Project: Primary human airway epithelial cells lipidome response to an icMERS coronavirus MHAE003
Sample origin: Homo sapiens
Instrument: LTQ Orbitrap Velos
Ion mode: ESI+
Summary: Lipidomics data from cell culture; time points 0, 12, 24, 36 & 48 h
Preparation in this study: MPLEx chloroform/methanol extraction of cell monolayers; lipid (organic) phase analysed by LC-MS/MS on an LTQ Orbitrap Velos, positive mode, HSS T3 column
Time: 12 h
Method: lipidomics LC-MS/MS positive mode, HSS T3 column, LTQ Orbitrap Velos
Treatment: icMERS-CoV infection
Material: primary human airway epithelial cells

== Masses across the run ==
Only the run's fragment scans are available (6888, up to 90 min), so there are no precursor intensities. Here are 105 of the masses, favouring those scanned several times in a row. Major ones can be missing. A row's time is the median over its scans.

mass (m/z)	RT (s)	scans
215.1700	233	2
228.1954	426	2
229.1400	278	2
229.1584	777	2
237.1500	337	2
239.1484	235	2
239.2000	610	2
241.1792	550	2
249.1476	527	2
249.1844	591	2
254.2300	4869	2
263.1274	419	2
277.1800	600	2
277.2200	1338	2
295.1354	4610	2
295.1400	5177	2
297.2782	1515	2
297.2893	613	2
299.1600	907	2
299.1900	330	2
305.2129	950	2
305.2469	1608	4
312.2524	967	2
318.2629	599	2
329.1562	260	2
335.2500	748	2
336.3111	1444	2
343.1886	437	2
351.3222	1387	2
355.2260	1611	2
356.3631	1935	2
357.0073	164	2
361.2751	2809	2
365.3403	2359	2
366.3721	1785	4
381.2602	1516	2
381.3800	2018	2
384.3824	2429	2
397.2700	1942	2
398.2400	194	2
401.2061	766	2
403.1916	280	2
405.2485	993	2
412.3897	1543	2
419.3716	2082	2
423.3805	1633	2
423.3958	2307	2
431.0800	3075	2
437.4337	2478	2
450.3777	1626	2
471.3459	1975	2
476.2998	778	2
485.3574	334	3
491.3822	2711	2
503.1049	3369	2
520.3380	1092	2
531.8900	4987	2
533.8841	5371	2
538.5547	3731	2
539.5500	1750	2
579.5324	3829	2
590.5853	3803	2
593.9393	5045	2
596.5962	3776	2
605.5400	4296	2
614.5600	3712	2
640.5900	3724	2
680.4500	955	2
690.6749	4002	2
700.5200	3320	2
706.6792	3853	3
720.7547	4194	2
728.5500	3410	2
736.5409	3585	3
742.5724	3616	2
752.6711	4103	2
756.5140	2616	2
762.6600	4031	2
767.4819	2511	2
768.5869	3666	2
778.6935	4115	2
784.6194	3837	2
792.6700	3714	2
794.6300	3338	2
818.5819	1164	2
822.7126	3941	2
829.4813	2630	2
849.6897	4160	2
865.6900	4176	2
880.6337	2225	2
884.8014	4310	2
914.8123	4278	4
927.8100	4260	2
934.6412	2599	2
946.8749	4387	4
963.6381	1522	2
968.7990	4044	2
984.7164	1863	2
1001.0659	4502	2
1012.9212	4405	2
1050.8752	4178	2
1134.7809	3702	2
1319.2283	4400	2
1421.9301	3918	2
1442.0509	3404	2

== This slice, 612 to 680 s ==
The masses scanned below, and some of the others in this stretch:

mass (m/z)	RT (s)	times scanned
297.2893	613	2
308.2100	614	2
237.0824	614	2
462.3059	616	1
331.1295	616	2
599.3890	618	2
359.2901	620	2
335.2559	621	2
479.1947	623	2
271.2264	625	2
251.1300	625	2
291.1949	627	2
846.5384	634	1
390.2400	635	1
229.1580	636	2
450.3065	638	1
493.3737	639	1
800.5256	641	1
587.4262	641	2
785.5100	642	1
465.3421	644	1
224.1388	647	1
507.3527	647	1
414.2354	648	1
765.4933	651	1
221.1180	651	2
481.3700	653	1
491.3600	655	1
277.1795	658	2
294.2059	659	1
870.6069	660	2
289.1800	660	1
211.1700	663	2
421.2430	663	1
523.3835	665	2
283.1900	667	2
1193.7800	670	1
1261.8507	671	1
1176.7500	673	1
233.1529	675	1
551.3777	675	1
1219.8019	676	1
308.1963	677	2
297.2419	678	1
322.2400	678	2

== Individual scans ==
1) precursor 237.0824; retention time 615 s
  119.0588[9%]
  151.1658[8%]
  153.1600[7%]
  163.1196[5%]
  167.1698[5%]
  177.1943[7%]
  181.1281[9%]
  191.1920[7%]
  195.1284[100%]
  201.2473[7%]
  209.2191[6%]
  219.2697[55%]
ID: Reads as inorganic or metal-containing ion. A better scan would help confirm this. Estimated probability 0.91.

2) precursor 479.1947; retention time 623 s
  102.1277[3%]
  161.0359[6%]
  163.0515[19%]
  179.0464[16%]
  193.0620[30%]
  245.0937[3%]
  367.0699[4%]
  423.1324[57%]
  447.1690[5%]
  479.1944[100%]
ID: Neutral losses: C4H8 to 423.1324. Peaks explained: 423.1324 C17H29O8P2+, 193.0620 C7H14O4P+, 179.0464 C6H12O4P+, 163.0515 C6H12O3P+. Ion formula probably C21H37O8P2+. Estimated probability 0.63.

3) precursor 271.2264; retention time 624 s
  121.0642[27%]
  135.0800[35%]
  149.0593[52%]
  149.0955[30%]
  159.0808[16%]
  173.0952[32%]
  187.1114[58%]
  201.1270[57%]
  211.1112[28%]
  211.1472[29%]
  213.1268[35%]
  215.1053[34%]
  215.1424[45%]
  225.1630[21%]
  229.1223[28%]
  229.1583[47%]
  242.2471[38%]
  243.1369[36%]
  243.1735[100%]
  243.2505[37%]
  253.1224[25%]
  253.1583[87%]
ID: Ion formula probably C16H31O3+. The call may need more than this one scan.

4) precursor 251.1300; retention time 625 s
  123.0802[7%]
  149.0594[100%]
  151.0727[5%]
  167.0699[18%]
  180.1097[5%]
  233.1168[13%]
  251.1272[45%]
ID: Fragment formulas: 167.0699 C9H11O3+, 149.0594 C9H9O2+. Likely formula C14H18O4 ([M+H]+, ion C14H19O4+). Estimated probability 0.72.

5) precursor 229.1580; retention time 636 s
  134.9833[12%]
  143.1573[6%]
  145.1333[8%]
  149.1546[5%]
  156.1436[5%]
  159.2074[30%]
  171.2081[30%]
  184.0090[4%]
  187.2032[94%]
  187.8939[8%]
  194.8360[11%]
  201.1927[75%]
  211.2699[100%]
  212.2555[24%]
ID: Composition C16H21O+; not identified further. A better scan would help confirm this. Much of the strong signal is not assigned to this ion.

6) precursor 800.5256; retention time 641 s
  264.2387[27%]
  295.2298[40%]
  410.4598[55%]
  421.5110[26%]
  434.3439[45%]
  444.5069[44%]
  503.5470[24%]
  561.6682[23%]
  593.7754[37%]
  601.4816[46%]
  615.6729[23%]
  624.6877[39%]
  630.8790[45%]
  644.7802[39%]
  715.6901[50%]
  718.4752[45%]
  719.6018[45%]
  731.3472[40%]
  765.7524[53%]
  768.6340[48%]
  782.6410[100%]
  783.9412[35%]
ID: Composition C42H70N7O8+; not identified further. Another ion of the same compound would help confirm this. Much of the strong signal is not assigned to this ion.

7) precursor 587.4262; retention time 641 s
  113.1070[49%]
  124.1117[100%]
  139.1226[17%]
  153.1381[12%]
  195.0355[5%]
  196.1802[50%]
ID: Low-mass fragments fit 153.1381 C9H17N2+, 139.1226 C8H15N2+, 124.1117 C8H14N+, 113.1070 C6H13N2+.

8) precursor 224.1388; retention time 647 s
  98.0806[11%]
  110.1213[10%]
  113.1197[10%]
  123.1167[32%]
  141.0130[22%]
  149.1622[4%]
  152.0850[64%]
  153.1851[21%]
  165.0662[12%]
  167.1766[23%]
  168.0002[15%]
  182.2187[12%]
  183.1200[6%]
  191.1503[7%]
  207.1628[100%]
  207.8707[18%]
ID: Neutral losses: C3H9N to 165.0662. Composition C11H18N3O2+; not identified further. A better scan would help confirm this. Much of the strong signal is not assigned to this ion.

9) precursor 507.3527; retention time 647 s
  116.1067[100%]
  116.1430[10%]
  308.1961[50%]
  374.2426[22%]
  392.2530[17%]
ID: Low-mass fragments fit 116.1430 C7H18N+. Tentative formulas, best first: C27H47N4O5+, score 0.13.

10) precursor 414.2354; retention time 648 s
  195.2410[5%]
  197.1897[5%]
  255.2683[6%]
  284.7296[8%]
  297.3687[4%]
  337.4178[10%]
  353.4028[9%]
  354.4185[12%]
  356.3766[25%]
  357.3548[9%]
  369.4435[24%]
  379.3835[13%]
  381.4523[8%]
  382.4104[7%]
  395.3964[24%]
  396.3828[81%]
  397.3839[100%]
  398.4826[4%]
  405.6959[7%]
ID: Ion formula probably C21H33N3NaO4+. Another ion of the same compound would help confirm this.

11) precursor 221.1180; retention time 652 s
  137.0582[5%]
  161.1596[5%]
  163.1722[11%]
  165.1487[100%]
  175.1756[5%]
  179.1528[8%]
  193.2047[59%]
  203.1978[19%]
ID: Composition C13H17O3+; not identified further. A better scan would help confirm this. Much of the strong signal is not assigned to this ion.

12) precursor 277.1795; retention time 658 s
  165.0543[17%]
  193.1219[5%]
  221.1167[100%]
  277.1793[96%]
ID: Neutral losses: C4H8 to 221.1167. Fragments: 221.1167 C13H17O3+, 193.1219 C12H17O2+, 165.0543 C9H9O3+. Likely formula C17H24O3 ([M+H]+, ion C17H25O3+). Estimated probability 0.82.

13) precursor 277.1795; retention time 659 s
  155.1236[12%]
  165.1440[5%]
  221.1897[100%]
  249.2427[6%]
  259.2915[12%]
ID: Ion formula probably C17H25O3+. Estimated probability 0.74.

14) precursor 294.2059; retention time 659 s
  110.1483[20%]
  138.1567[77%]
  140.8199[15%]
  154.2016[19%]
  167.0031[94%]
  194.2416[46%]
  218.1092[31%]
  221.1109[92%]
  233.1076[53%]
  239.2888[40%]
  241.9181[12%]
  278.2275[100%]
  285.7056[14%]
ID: Appears at about the same time as scan 12, and the two masses fit one molecule, C17H24O3, as [M+H]+ there and [M+NH4]+ here. The ion is then C17H28NO3+.

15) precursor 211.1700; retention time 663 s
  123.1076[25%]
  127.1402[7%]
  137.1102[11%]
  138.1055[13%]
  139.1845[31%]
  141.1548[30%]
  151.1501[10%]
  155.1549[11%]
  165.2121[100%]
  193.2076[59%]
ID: Neutral losses: C2H4O2 to 151.1501. Composition C13H23O2+; not identified further. A better scan would help confirm this. Much of the strong signal is not assigned to this ion.

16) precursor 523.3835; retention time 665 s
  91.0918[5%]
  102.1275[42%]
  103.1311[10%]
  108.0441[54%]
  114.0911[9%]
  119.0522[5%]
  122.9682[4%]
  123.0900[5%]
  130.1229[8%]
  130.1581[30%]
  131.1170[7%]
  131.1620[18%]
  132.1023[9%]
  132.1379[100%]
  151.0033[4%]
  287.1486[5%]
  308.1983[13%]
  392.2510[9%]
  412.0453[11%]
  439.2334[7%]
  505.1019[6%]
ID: Low-mass fragments fit 132.1379 C7H18NO+, 132.1023 C6H14NO2+, 130.1581 C8H20N+, 130.1229 C7H16NO+, 102.1275 C6H16N+.

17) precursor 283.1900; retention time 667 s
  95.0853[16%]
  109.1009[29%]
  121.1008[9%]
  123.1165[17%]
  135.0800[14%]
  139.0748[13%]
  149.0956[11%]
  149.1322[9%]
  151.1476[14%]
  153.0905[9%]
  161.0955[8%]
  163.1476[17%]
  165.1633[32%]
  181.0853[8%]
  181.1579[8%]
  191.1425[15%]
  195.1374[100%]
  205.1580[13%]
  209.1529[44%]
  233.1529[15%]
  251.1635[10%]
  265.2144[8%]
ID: Neutral losses: CH4O to 251.1635, C5H8O4 to 151.1476. Fragment formulas: 209.1529 C13H21O2+, 195.1374 C12H19O2+, 165.1633 C12H21+, 109.1009 C8H13+. Likely formula C16H26O4 ([M+H]+, ion C16H27O4+). Estimated probability 0.84.

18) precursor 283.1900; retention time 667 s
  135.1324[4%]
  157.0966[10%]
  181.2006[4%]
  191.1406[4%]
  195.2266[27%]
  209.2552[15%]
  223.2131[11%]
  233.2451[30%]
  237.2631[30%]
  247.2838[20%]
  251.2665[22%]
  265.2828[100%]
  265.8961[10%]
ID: Ion formula probably C16H27O4+. A better scan would help confirm this. Much of the strong signal is not assigned to this ion.

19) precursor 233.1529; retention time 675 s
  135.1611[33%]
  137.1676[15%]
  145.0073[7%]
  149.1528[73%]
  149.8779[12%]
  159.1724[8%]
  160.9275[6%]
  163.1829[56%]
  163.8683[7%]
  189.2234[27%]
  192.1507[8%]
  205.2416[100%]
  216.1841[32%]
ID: Composition C15H21O2+; not identified further. A better scan would help confirm this. Much of the strong signal is not assigned to this ion.

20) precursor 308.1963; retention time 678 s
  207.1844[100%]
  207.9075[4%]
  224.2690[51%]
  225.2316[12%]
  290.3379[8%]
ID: Likely formula C16H25N3O3 ([M+H]+, ion C16H26N3O3+). Estimated probability 0.74.
Chance of each structure: CN(C)c1ccc(C(=O)NCCCCCCC(=O)NO)cc1 as [M+H]+ (30%) | Procaterol, CCC(NC(C)C)C(O)c1ccc(O)c2nc(O)ccc12 as [M+NH4]+ (5%) | not listed (65%)

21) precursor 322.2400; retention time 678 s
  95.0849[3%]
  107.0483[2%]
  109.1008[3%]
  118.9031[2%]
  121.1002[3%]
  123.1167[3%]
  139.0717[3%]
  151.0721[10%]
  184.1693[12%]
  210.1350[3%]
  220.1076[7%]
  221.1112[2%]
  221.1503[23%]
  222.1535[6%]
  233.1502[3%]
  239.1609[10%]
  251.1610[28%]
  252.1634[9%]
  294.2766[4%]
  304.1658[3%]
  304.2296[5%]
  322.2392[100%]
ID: Neutral losses: H2O to 304.2296. Low-mass fragments fit 121.1002 C9H13+, 109.1008 C8H13+, 95.0849 C7H11+.

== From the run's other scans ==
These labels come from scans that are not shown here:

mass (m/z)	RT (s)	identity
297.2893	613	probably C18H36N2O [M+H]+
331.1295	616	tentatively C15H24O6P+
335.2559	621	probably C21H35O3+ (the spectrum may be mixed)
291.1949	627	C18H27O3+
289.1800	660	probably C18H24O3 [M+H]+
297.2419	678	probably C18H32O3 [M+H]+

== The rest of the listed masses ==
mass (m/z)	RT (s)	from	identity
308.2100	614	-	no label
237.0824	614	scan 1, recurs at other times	probably an inorganic or metal-containing ion (perhaps background, or a peak's tail)
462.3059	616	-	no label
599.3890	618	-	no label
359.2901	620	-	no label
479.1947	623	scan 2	tentatively C21H37O8P2+
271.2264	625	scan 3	tentatively C16H31O3+
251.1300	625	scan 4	probably C14H18O4 [M+H]+
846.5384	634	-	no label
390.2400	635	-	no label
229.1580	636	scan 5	probably C16H21O+ (the spectrum may be mixed)
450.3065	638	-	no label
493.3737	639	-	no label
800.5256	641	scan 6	probably C42H70N7O8+ (the spectrum may be mixed)
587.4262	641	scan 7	no label
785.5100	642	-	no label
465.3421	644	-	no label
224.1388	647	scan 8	probably C11H18N3O2+ (the spectrum may be mixed)
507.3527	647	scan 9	no label
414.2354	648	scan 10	tentatively C21H33N3NaO4+
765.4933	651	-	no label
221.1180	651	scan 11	probably C13H17O3+ (the spectrum may be mixed)
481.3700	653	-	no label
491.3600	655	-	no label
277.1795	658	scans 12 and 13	probably C17H24O3 [M+H]+
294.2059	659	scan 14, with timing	probably [M+NH4]+ of the molecule that gives 277.1795 (C17H24O3)
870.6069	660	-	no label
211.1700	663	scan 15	probably C13H23O2+ (the spectrum may be mixed)
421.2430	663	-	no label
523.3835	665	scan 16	no label
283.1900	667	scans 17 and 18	probably C16H26O4 [M+H]+
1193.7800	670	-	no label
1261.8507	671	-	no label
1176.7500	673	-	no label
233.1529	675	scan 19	probably C15H21O2+ (the spectrum may be mixed)
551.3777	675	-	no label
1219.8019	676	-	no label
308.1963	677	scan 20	probably C16H25N3O3 [M+H]+
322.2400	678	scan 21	no label

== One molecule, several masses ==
- At 658 s, 2 masses probably come from one molecule, C17H24O3: 277.1795 [M+H]+ and 294.2059 [M+NH4]+.